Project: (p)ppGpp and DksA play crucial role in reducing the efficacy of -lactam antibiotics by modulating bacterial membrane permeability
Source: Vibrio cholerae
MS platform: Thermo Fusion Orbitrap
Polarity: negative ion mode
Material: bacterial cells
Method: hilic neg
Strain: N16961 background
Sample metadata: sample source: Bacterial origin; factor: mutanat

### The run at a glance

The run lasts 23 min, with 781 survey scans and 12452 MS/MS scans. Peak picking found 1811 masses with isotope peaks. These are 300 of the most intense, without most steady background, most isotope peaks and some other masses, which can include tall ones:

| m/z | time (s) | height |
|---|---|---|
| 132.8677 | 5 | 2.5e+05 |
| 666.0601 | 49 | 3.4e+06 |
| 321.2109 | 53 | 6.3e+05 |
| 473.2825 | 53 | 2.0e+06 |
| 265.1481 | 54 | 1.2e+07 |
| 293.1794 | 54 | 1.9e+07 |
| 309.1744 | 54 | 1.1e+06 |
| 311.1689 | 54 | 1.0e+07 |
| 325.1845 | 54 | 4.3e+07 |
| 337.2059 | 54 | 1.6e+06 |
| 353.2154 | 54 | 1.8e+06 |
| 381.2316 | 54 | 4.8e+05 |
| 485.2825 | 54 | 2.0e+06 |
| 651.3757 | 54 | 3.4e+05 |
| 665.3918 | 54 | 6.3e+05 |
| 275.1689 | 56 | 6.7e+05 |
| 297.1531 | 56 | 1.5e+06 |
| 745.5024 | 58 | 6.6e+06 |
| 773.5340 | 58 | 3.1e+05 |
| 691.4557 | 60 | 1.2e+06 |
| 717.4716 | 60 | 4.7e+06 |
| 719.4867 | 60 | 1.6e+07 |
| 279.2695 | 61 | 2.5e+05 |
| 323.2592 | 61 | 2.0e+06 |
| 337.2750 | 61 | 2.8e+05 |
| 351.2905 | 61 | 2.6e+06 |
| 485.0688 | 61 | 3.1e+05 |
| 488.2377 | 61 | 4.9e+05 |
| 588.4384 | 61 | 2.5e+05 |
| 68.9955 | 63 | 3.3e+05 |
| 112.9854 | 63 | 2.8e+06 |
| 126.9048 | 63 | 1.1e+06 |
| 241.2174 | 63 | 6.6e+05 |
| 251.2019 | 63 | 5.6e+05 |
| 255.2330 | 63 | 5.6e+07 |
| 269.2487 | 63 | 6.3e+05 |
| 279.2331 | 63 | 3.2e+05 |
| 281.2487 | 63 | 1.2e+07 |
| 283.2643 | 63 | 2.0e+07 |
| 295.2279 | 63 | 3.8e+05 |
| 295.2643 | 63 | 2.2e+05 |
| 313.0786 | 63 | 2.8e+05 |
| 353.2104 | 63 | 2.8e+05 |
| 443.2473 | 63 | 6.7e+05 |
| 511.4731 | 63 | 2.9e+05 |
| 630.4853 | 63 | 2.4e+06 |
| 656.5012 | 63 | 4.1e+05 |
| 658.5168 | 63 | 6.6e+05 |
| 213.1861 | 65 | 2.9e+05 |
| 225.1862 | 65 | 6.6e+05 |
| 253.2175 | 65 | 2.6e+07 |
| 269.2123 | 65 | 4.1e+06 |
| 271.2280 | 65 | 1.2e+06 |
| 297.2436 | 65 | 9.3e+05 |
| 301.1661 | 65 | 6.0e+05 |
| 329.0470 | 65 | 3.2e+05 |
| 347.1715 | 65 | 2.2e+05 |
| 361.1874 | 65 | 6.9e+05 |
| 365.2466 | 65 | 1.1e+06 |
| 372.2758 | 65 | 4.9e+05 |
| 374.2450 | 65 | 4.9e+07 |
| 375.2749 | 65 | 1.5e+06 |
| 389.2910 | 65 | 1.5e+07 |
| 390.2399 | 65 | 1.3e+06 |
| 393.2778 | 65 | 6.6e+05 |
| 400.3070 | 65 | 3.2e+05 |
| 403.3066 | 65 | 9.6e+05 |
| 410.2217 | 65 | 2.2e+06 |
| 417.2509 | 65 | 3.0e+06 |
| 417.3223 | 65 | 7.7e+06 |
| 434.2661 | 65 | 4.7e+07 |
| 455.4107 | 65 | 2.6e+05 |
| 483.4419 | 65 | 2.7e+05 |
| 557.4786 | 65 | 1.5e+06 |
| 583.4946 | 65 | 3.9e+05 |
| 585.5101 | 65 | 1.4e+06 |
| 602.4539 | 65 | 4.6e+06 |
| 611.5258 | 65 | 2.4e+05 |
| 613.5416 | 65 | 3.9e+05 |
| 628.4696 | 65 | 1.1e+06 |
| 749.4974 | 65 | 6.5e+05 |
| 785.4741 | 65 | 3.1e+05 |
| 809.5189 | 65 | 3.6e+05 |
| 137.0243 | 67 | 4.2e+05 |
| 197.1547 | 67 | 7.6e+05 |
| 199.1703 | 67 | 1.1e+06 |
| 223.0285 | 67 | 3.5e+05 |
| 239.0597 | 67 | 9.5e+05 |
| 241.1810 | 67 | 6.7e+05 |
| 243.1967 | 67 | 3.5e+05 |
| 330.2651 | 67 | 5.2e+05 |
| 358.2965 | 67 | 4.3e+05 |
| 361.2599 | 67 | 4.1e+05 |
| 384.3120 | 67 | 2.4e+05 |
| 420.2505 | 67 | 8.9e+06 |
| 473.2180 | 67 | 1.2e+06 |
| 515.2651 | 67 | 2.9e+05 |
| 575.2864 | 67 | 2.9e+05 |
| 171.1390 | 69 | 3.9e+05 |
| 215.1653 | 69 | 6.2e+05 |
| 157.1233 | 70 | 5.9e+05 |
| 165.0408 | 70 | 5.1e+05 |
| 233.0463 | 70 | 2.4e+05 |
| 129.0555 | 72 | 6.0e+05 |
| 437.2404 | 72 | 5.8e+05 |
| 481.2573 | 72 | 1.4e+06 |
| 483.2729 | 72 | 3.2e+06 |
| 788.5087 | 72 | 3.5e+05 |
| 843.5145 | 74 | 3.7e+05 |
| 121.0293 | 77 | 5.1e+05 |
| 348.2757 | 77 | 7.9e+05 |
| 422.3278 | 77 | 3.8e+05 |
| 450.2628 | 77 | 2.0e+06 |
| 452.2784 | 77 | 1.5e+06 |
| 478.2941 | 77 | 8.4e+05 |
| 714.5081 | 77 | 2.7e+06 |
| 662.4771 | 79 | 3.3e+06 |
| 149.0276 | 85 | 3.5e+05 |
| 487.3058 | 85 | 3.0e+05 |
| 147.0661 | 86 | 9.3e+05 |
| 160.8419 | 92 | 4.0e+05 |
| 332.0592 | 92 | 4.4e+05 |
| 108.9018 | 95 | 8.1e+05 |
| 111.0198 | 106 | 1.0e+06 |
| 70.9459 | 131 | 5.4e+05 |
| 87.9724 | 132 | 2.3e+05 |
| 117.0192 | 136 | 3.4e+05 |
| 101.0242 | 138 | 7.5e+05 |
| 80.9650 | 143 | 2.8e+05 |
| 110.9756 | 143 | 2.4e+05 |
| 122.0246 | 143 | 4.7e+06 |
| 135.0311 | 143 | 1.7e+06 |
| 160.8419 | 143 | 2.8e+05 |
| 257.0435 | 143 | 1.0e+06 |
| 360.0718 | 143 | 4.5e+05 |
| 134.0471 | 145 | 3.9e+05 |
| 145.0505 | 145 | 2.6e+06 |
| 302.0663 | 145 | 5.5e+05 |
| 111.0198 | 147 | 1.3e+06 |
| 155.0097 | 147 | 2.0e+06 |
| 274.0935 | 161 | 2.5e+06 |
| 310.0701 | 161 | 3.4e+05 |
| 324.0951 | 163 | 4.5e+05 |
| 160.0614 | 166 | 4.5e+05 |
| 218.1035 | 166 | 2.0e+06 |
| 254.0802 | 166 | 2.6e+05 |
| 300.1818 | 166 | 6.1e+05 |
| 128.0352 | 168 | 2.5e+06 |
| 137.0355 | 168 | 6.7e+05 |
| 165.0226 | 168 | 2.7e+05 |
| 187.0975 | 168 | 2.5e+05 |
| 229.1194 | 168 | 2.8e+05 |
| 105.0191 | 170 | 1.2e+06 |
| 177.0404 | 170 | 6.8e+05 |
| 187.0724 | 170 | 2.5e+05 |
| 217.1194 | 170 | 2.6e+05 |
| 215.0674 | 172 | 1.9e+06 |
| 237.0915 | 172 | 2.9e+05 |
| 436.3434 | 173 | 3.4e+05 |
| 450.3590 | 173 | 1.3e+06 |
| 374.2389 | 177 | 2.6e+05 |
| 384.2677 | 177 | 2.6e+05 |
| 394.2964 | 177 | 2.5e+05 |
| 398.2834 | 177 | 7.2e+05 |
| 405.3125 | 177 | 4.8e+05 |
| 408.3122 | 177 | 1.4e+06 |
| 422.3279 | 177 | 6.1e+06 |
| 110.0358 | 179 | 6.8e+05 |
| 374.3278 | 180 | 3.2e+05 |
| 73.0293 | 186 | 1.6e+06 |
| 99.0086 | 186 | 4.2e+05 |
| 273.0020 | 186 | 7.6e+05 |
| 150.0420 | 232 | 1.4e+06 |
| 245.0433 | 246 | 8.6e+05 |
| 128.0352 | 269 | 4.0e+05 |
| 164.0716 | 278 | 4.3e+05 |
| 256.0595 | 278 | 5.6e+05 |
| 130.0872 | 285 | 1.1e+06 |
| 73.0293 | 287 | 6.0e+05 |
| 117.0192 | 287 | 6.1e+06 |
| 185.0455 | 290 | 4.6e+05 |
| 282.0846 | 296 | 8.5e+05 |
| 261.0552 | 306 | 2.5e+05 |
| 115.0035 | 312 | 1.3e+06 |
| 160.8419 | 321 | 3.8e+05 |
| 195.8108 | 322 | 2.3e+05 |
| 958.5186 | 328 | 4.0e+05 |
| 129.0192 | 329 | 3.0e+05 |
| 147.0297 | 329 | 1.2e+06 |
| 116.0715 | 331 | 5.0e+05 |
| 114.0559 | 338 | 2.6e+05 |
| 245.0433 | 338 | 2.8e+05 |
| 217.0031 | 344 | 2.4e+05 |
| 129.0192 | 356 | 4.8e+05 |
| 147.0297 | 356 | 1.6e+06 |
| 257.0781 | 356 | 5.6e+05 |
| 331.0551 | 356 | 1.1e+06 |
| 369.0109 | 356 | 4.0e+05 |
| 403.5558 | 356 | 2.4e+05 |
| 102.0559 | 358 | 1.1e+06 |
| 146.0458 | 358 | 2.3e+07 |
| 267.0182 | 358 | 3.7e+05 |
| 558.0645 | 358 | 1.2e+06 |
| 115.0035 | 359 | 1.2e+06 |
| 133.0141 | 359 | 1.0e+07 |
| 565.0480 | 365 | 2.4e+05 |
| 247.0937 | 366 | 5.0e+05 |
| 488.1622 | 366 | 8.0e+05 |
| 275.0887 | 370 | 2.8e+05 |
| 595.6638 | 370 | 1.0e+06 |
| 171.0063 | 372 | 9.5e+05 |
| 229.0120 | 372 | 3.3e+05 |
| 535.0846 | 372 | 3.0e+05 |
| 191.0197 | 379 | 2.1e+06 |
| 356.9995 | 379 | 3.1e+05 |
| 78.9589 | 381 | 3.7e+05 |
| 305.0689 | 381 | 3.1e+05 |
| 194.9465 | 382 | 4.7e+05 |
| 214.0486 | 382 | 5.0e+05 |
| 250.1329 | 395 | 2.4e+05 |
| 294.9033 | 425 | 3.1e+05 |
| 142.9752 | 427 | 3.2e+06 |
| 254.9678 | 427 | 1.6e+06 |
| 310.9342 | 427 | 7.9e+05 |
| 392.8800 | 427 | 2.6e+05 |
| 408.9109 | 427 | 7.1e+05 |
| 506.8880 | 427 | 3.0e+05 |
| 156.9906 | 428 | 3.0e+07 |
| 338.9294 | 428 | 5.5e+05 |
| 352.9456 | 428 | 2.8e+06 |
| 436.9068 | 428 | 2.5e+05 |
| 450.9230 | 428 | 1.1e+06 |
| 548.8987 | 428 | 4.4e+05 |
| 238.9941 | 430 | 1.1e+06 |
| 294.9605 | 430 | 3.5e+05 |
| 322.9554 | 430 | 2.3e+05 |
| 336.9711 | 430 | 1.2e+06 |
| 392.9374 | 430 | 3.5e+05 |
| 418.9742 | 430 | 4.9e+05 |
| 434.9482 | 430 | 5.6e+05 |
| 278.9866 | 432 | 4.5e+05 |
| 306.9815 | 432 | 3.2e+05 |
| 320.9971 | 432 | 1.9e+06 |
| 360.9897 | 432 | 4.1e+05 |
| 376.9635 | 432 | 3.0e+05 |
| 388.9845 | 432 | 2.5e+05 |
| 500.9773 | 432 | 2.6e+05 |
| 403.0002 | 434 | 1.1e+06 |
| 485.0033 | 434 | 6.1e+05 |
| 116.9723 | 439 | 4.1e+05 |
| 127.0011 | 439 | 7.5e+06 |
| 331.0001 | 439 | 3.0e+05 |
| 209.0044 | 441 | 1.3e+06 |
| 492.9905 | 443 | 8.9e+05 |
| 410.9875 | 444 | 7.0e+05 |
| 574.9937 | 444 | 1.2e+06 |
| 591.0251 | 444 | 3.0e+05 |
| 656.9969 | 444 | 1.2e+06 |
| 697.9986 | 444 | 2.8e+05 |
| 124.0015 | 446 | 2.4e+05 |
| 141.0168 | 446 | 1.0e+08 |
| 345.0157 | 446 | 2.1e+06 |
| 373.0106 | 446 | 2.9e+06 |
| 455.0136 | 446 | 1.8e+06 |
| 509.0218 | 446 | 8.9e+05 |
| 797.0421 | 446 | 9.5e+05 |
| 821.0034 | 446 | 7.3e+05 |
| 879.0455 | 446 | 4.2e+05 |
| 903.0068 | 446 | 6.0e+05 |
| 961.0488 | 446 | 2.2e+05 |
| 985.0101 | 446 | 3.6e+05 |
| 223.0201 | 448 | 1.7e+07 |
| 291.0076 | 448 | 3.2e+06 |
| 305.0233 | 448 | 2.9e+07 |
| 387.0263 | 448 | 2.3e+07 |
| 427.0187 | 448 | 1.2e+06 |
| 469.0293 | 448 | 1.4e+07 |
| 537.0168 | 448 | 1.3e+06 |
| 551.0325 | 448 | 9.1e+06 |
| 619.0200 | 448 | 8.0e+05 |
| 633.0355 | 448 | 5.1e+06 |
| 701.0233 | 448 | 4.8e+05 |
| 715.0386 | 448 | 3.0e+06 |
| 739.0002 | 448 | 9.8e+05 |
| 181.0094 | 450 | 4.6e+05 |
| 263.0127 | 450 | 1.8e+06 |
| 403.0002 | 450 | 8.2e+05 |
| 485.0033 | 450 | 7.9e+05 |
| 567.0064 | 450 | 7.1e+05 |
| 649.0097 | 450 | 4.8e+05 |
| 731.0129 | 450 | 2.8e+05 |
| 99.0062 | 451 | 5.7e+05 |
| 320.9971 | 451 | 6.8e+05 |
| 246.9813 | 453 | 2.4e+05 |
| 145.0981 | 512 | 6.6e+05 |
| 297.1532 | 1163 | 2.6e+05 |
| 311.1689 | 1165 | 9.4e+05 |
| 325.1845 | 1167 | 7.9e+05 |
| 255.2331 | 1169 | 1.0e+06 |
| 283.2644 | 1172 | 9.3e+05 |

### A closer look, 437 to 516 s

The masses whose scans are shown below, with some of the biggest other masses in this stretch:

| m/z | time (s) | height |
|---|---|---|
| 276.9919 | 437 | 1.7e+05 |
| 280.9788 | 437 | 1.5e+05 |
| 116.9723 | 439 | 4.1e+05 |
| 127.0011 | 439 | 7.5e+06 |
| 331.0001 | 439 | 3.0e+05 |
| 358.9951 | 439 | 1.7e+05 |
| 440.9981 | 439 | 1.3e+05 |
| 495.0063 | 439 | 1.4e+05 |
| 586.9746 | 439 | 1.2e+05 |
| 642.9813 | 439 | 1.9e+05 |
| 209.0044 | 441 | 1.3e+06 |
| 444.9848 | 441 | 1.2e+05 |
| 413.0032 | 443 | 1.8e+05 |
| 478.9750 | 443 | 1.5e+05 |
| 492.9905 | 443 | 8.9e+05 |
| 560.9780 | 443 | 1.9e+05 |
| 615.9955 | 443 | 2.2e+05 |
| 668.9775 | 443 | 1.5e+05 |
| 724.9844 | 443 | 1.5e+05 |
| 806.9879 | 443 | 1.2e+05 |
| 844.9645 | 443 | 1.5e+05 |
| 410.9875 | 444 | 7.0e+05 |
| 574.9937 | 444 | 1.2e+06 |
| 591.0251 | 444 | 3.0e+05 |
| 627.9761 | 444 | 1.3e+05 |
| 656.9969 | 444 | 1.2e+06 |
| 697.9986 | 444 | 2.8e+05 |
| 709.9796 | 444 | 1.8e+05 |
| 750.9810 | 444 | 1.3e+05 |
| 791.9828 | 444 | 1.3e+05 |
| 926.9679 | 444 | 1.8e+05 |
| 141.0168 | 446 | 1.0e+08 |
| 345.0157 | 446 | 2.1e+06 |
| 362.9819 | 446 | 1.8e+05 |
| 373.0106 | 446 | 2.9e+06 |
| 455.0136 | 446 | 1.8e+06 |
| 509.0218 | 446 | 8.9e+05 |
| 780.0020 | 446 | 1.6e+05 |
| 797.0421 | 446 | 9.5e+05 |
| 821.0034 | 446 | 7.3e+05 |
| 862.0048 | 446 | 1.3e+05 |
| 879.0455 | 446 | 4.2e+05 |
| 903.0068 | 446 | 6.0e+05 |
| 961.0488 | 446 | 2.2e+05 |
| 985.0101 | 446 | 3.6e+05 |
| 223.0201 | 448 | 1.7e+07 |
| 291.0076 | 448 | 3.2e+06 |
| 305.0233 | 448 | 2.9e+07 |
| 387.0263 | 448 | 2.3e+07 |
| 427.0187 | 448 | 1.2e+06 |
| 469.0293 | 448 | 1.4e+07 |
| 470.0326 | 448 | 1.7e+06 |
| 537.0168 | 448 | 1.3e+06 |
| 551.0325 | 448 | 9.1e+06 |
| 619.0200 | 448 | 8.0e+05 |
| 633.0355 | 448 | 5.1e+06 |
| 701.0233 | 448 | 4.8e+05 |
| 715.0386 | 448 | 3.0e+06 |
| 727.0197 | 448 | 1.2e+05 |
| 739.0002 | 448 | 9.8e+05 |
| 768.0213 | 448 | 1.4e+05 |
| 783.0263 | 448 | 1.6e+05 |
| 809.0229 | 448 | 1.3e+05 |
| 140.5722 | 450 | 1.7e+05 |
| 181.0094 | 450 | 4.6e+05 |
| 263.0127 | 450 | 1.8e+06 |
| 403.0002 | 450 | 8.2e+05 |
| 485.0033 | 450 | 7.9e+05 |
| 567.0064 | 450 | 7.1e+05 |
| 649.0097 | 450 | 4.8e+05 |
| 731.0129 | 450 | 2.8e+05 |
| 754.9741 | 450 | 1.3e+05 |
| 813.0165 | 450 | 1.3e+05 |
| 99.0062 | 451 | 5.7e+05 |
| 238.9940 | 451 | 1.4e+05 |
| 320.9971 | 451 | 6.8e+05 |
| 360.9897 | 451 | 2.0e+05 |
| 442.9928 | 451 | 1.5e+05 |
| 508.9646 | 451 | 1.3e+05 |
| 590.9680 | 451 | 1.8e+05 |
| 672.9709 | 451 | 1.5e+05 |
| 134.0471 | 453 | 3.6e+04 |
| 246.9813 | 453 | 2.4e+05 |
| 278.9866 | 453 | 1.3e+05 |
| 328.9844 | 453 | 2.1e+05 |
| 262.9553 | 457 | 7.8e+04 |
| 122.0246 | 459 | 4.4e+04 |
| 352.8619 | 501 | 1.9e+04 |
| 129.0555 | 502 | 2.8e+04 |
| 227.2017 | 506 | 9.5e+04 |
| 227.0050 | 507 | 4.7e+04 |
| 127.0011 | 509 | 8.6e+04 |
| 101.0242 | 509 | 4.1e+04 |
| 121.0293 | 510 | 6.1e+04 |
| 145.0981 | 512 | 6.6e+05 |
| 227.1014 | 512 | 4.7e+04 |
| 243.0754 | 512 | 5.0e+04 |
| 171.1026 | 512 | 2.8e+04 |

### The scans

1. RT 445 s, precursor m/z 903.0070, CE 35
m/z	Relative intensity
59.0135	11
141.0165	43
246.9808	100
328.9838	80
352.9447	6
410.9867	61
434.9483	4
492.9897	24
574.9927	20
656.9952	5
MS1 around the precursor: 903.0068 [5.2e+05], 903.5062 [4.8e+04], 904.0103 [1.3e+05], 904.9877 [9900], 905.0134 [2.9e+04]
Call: Probably not a sample metabolite as such: salt cluster ion, C20H33O24Na9K-. Estimated probability 0.76.

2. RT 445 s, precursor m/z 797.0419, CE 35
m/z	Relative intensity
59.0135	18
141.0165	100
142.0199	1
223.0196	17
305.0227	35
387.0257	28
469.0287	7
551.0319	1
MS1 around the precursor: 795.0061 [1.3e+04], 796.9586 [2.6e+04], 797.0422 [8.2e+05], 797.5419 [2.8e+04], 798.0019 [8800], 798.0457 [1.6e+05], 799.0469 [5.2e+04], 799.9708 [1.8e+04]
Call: Probably not a sample metabolite as such: salt cluster ion, C20H30O20Na9-. Estimated probability 0.82.

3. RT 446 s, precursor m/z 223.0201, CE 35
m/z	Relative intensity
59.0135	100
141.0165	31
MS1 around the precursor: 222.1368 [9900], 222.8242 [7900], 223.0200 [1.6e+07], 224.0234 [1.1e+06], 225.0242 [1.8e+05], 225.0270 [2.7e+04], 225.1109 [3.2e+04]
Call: Probably not a sample metabolite as such: salt cluster ion, C6H9O6Na2-. Estimated probability 0.97.

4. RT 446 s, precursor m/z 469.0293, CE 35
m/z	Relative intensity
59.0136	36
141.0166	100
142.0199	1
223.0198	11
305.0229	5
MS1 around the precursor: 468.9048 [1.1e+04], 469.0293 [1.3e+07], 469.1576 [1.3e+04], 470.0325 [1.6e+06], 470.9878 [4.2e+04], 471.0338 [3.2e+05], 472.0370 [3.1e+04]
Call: Probably not a sample metabolite as such: salt cluster ion, C12H18O12Na5-. Estimated probability 0.92.

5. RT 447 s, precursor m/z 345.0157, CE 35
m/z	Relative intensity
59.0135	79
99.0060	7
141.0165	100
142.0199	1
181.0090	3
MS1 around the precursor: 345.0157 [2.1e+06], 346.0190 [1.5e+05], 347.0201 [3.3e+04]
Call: Probably not a sample metabolite as such: salt cluster ion, C8H13O9Na4-. Estimated probability 0.91.

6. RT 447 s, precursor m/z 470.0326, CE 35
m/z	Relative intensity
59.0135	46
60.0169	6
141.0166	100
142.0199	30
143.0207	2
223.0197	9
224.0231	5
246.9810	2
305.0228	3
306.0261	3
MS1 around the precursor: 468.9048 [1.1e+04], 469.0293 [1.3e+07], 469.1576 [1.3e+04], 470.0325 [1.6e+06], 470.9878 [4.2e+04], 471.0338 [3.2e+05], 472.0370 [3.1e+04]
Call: Probably not a sample metabolite as such: magnesium adduct ion, MgC18H15O12Na-. Estimated probability 0.59.

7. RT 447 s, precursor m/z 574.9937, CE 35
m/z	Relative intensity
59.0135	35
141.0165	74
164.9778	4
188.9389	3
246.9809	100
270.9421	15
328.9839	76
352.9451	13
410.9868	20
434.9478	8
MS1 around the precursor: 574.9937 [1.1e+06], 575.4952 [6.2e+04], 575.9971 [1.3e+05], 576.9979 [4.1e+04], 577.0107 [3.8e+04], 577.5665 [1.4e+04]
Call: Reads as inorganic or metal-containing ion. Estimated probability 0.80.

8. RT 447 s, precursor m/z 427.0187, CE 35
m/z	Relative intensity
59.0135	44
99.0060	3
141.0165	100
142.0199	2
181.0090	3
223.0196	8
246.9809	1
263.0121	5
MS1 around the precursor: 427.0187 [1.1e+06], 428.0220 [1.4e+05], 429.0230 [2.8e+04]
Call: Probably not a sample metabolite as such: salt cluster ion, C10H16O11Na5-. Estimated probability 0.88.

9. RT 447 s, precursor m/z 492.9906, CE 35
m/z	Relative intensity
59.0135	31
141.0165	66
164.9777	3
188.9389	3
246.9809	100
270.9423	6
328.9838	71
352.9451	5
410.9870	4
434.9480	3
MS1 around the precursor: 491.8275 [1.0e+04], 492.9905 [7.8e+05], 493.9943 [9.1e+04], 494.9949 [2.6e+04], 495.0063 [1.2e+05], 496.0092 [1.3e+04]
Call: Reads as inorganic or metal-containing ion. Estimated probability 0.80.

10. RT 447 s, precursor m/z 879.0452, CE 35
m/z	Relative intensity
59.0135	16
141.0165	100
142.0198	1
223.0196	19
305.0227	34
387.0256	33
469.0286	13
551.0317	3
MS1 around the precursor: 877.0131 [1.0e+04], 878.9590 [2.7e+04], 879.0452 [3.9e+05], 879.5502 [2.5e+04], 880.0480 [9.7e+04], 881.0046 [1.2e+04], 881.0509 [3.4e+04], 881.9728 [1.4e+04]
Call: Probably not a sample metabolite as such: salt cluster ion, C22H33O22Na10-. Estimated probability 0.92.

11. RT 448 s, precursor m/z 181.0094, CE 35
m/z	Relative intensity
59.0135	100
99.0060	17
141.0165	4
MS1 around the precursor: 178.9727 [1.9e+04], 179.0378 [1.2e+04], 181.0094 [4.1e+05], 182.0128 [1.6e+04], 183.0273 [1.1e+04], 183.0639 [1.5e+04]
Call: Probably not a sample metabolite as such: salt cluster ion, C4H7O5Na2-. Estimated probability 0.97.

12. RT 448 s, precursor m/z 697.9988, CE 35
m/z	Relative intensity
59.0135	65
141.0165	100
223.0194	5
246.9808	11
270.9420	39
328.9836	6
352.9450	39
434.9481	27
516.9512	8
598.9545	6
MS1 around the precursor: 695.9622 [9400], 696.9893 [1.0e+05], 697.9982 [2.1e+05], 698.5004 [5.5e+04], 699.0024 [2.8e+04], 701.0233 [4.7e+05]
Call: Reads as inorganic or metal-containing ion. Estimated probability 0.80.

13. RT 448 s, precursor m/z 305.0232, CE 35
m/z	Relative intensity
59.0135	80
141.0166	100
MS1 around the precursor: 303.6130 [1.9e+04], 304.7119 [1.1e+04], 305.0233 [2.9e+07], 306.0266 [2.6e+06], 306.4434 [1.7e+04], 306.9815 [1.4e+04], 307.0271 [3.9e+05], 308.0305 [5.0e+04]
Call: Probably not a sample metabolite as such: salt cluster ion, C8H12O8Na3-. Estimated probability 0.97.

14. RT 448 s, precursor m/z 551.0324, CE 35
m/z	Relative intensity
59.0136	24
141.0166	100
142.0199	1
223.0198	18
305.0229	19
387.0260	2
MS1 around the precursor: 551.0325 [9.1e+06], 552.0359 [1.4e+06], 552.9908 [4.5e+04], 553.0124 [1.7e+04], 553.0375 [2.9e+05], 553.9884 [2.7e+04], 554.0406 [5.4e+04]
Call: Probably not a sample metabolite as such: salt cluster ion, C14H21O14Na6-. Estimated probability 0.94.

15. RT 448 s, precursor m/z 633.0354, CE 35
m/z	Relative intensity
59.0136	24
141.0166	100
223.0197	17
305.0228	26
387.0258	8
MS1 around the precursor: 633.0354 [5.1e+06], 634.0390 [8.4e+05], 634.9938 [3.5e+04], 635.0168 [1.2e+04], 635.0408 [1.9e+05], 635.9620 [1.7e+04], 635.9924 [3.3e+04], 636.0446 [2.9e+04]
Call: Probably not a sample metabolite as such: salt cluster ion, C16H24O16Na7-. Estimated probability 0.73.

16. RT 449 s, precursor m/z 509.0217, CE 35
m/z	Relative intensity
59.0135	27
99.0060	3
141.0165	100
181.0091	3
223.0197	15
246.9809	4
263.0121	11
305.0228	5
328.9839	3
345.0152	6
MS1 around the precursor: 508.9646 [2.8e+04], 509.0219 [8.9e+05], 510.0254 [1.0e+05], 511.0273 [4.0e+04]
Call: Probably not a sample metabolite as such: salt cluster ion, C12H19O13Na6-. Estimated probability 0.65.

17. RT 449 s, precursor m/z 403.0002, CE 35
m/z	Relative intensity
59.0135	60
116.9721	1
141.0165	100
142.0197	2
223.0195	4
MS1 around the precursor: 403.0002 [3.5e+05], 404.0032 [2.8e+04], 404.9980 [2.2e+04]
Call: Probably not a sample metabolite as such: salt cluster ion, C8H15O12PNa3-. Estimated probability 0.97.

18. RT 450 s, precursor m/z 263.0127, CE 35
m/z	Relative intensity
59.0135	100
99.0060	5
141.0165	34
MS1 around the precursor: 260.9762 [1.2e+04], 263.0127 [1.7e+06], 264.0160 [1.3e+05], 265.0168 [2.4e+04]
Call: Probably not a sample metabolite as such: salt cluster ion, C6H10O7Na3-. Estimated probability 0.97.

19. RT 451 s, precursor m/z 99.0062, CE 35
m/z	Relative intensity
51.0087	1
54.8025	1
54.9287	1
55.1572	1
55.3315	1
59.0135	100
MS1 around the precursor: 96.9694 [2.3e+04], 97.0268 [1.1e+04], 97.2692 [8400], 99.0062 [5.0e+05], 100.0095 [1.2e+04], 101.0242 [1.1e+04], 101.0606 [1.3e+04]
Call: Probably not a sample metabolite as such: salt cluster ion, C2H4O3Na-. This scan alone may not settle the call. Estimated probability 0.95.

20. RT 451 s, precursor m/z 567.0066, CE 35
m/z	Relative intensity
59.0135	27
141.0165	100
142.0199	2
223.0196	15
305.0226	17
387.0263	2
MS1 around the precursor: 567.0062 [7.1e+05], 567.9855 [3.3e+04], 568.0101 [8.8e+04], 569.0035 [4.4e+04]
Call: Probably not a sample metabolite as such: salt cluster ion, C12H21O16PNa5-. Estimated probability 0.65.

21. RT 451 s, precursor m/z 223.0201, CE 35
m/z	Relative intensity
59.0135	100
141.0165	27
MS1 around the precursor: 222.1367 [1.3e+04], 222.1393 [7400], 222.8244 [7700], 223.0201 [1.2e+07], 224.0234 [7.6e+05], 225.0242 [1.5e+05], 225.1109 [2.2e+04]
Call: Probably not a sample metabolite as such: salt cluster ion, C6H9O6Na2-. Estimated probability 0.97.

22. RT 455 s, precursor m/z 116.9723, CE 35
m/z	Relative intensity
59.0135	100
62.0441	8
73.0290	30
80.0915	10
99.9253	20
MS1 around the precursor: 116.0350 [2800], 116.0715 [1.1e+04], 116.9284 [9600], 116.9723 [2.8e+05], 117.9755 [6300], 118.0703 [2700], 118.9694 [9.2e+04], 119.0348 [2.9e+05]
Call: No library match. No confident formula.

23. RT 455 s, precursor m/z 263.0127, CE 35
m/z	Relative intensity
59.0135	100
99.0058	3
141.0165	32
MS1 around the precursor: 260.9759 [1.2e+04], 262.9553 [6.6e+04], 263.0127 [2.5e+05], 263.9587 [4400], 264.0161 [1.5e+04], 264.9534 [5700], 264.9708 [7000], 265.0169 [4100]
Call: Probably not a sample metabolite as such: salt cluster ion, C6H10O7Na3-. Estimated probability 0.97.

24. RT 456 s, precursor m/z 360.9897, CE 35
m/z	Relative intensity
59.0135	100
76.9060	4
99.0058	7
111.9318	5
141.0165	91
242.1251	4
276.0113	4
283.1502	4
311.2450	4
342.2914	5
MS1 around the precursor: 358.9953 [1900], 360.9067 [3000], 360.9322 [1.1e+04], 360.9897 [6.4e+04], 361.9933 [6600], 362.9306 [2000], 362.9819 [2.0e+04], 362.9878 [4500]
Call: Probably not a sample metabolite as such: salt cluster ion, C8H13O9Na3K-. Estimated probability 0.94.

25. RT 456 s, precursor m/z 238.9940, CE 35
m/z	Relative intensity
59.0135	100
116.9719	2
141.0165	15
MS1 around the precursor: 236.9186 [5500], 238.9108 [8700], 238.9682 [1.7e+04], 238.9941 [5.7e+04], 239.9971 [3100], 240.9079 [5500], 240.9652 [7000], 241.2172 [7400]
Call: Probably not a sample metabolite as such: salt cluster ion, C4H9O8PNa-. Estimated probability 0.97.

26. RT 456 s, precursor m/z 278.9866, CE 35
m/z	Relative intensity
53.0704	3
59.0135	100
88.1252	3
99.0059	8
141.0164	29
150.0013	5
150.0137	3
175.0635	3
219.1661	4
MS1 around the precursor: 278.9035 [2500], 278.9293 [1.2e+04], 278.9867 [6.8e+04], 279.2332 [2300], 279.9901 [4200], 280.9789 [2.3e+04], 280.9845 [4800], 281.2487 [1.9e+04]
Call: Probably not a sample metabolite as such: salt cluster ion, C4H10O9PNa2-. Estimated probability 0.97.

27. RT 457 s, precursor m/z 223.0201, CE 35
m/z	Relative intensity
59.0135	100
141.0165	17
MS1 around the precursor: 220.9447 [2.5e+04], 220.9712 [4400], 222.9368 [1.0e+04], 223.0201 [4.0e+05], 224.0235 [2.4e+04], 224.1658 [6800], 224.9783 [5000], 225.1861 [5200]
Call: Probably not a sample metabolite as such: salt cluster ion, C6H9O6Na2-. Estimated probability 0.97.

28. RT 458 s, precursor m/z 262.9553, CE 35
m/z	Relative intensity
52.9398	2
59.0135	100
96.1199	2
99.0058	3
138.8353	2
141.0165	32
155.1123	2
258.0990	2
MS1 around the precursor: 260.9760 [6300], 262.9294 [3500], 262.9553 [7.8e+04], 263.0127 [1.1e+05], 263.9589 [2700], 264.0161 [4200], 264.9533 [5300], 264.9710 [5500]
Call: Probably not a sample metabolite as such: salt cluster ion, C4H6O8ClNa2-. Estimated probability 0.97. The spectrum may be mixed.

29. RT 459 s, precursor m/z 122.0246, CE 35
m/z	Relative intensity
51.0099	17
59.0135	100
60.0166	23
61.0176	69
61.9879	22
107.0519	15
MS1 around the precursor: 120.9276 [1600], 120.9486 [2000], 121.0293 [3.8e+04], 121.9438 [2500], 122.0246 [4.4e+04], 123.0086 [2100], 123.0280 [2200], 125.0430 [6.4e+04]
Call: Best ion formula, uncertain: C6H4NO2-.

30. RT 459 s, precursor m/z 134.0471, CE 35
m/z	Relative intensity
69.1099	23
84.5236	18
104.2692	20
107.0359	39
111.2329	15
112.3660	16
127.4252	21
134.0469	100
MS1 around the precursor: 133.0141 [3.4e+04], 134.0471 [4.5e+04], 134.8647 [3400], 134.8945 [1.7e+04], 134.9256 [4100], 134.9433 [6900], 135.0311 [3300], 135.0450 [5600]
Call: The ion is C5H4N5-. This scan alone may not settle the call.

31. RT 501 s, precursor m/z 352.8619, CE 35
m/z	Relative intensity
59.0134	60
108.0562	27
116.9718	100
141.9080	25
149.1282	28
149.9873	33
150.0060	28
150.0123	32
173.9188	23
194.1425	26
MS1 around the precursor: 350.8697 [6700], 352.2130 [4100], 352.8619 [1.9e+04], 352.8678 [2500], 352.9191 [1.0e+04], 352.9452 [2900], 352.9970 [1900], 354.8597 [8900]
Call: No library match. No confident formula. The spectrum may be mixed.

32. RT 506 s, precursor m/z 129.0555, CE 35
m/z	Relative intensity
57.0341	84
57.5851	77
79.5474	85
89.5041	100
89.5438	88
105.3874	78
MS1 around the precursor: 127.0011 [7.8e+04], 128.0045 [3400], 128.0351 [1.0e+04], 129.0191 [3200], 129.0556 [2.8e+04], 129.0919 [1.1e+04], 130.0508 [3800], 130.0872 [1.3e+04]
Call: The ion is C6H9O3-. This scan alone may not settle the call. Some main peaks are unassigned, so the spectrum may be mixed.

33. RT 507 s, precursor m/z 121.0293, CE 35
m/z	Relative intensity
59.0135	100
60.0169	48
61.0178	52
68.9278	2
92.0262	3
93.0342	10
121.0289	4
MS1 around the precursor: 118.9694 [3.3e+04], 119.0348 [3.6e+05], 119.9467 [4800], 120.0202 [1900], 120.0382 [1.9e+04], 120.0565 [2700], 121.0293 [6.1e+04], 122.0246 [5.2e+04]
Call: Likely formula C7H6O2 ([M-H]-, ion C7H5O2-).

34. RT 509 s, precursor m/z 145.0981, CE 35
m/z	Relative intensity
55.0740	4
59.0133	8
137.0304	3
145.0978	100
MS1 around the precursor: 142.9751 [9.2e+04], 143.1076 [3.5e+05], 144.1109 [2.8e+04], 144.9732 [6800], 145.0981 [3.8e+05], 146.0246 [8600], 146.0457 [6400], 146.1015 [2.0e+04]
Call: Likely formula C6H14N2O2 ([M-H]-, ion C6H13N2O2-). This scan alone may not settle the call. Estimated probability 0.83.
Peaks:
  59.0133 = C2H3O2- (loss of C4H10N2)
  145.0978 = C6H13N2O2- (precursor)

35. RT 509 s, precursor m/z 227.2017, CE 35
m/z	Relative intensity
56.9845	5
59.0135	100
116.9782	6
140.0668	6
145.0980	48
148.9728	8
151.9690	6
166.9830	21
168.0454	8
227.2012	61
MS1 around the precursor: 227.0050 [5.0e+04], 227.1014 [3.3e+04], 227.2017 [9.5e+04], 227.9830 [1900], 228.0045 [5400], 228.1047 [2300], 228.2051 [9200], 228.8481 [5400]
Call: Likely formula C14H28O2 ([M-H]-, ion C14H27O2-). This scan alone may not settle the call. Estimated probability 0.86.
Possible structures for C14H28O2 [M-H]- (probability):
  Dodecyl acetate, CCCCCCCCCCCCOC(C)=O (0.13)
  not listed (0.87)
Peaks:
  59.0135 = C2H3O2-
  227.2012 = C14H27O2- (precursor)

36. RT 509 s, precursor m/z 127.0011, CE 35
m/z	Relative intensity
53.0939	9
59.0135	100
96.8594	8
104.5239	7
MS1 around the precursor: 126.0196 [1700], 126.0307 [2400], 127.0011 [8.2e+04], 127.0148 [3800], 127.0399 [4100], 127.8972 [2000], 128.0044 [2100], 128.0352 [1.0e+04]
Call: Best ion formula, uncertain: C3H4NaO4-. Another ion of the same compound would help confirm this. Estimated probability 0.73.
Peaks:
  59.0135 = C2H3O2- (loss of CHNaO2)

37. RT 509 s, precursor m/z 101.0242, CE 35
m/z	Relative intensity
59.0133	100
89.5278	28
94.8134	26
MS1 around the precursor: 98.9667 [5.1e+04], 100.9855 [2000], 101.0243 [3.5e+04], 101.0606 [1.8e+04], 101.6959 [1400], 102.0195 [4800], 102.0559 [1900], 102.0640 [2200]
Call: The ion is C4H5O3-. This scan alone may not settle the call. Estimated probability 0.98.
Peaks:
  59.0133 = C2H3O2- (loss of C2H2O)

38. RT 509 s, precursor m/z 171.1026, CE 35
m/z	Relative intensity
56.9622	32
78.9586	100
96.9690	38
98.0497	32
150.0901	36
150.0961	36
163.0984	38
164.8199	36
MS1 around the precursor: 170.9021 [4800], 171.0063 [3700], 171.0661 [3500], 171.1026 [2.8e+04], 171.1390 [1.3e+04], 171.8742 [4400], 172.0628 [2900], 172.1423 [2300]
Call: Best ion formula, uncertain: C9H15O3-. This scan alone may not settle the call. Some main peaks are unassigned, so the spectrum may be mixed. The spectrum may be mixed.

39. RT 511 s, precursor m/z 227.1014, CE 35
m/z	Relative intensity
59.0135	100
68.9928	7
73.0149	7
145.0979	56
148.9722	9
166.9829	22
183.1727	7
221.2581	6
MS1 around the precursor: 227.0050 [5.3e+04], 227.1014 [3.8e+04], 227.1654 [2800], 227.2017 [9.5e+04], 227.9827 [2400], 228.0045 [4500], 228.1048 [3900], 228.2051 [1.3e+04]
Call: Appears at about the same time as scan 34, and together they fit one molecule, C6H14N2O2, as [M-H]- there and [M-H+CH3COONa]- here. So this ion is probably C8H16N2NaO4-.
Peaks:
  59.0135 = C2H3O2-
  145.0979 = C6H13N2O2- (loss of C2H3NaO2)

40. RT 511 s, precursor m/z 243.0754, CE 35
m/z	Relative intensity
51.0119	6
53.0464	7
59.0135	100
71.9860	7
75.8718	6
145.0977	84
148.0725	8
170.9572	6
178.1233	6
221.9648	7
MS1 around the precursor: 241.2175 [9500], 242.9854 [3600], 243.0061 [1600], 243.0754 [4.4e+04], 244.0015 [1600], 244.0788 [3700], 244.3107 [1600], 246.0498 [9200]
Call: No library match. Ranked ion formulas (unconfirmed): C6H16N2O6P- 0.31. Losses from the precursor: H3PO4 to 145.0977.

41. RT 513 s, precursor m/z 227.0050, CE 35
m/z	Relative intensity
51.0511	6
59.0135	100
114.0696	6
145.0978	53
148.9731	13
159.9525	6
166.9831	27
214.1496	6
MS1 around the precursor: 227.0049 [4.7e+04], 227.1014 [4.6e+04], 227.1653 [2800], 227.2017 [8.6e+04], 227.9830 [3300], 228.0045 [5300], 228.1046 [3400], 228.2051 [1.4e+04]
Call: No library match. No confident formula. The spectrum may be mixed.

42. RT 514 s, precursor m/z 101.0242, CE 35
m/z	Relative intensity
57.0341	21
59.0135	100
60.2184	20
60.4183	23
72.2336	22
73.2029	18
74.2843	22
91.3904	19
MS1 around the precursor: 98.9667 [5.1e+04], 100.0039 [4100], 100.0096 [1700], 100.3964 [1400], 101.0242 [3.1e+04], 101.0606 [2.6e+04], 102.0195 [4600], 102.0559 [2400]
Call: The ion is C4H5O3-. Some main peaks are unassigned, so the spectrum may be mixed.

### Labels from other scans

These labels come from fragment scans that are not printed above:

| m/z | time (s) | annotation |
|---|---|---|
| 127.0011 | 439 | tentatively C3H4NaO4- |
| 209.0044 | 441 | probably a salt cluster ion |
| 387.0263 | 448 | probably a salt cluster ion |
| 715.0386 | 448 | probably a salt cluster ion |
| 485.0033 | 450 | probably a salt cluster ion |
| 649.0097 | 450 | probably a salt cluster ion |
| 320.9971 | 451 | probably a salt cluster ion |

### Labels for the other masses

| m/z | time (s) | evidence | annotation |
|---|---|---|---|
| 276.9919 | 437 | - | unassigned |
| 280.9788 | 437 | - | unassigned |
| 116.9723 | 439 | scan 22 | unassigned |
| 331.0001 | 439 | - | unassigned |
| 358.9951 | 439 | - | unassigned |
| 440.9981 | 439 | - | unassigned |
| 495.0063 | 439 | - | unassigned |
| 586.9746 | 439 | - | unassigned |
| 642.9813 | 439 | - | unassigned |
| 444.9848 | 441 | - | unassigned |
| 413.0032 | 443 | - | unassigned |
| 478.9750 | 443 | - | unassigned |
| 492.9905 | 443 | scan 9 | probably an inorganic or metal-containing ion |
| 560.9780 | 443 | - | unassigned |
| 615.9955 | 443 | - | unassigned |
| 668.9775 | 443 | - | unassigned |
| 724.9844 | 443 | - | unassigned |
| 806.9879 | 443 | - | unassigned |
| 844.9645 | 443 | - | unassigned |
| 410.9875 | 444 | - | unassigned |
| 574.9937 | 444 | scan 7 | probably an inorganic or metal-containing ion |
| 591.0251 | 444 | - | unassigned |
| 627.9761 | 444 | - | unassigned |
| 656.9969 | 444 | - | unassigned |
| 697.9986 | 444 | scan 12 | probably an inorganic or metal-containing ion |
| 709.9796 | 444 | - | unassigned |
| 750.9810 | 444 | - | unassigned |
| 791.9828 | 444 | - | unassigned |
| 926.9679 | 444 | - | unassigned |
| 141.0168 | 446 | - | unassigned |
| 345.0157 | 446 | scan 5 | probably a salt cluster ion |
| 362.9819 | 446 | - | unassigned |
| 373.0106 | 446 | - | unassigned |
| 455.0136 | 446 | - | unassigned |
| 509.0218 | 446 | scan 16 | probably a salt cluster ion |
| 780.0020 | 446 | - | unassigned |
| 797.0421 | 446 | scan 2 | probably a salt cluster ion |
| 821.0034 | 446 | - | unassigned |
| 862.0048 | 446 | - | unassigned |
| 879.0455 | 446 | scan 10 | probably a salt cluster ion |
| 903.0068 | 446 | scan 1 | probably a salt cluster ion |
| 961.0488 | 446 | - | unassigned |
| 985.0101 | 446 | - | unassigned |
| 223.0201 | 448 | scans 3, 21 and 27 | probably a salt cluster ion |
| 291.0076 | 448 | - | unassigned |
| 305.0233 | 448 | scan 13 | probably a salt cluster ion |
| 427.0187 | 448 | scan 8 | probably a salt cluster ion |
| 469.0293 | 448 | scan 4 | probably a salt cluster ion |
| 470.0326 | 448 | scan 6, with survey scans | probably an isotope peak of 469.0293 |
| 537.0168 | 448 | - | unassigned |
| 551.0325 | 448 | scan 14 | probably a salt cluster ion |
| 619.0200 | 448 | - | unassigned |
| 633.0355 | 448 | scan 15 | probably a salt cluster ion |
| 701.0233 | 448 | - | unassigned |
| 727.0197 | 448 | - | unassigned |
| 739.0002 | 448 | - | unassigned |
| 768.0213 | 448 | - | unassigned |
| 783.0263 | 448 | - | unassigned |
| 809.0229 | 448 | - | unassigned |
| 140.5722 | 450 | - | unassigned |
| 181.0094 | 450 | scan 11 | probably a salt cluster ion |
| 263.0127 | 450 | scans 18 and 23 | probably a salt cluster ion |
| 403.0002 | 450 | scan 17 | probably a salt cluster ion |
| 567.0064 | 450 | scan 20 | probably a salt cluster ion |
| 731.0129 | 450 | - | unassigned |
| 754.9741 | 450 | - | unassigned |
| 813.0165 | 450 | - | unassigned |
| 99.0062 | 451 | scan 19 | probably a salt cluster ion |
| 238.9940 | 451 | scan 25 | probably a salt cluster ion |
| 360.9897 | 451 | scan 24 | probably a salt cluster ion |
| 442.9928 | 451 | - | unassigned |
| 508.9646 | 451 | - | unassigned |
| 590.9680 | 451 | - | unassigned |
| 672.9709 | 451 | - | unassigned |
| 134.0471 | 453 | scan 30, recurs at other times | probably C5H4N5- (perhaps background, or a peak's tail) |
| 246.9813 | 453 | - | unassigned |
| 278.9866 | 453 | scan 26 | probably a salt cluster ion |
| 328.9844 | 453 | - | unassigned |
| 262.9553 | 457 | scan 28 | probably a salt cluster ion |
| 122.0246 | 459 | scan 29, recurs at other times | tentatively C6H4NO2- (perhaps background, or a peak's tail) |
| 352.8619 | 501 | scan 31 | unassigned |
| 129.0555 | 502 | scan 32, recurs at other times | probably C6H9O3- (the spectrum may be mixed) (perhaps background, or a peak's tail) |
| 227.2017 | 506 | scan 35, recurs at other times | probably C14H28O2 [M-H]- (perhaps background, or a peak's tail) |
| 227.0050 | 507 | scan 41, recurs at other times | unassigned (perhaps background, or a peak's tail) |
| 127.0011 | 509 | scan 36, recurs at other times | tentatively C3H4NaO4- (perhaps background, or a peak's tail) |
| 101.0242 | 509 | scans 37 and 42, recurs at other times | probably C4H5O3- (perhaps background, or a peak's tail) |
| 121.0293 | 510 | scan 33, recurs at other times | probably C7H6O2 [M-H]- (perhaps background, or a peak's tail) |
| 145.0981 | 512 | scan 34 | probably C6H14N2O2 [M-H]- |
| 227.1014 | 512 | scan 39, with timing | probably [M-H+CH3COONa]- of the molecule that gives 145.0981 (C6H14N2O2) |
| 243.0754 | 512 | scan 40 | unassigned |
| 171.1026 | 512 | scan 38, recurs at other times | tentatively C9H15O3- (the spectrum may be mixed) (perhaps background, or a peak's tail) |

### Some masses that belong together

- At 512 s, 2 masses probably come from one molecule, C6H14N2O2: 145.0981 [M-H]- and 227.1014 [M-H+CH3COONa]-.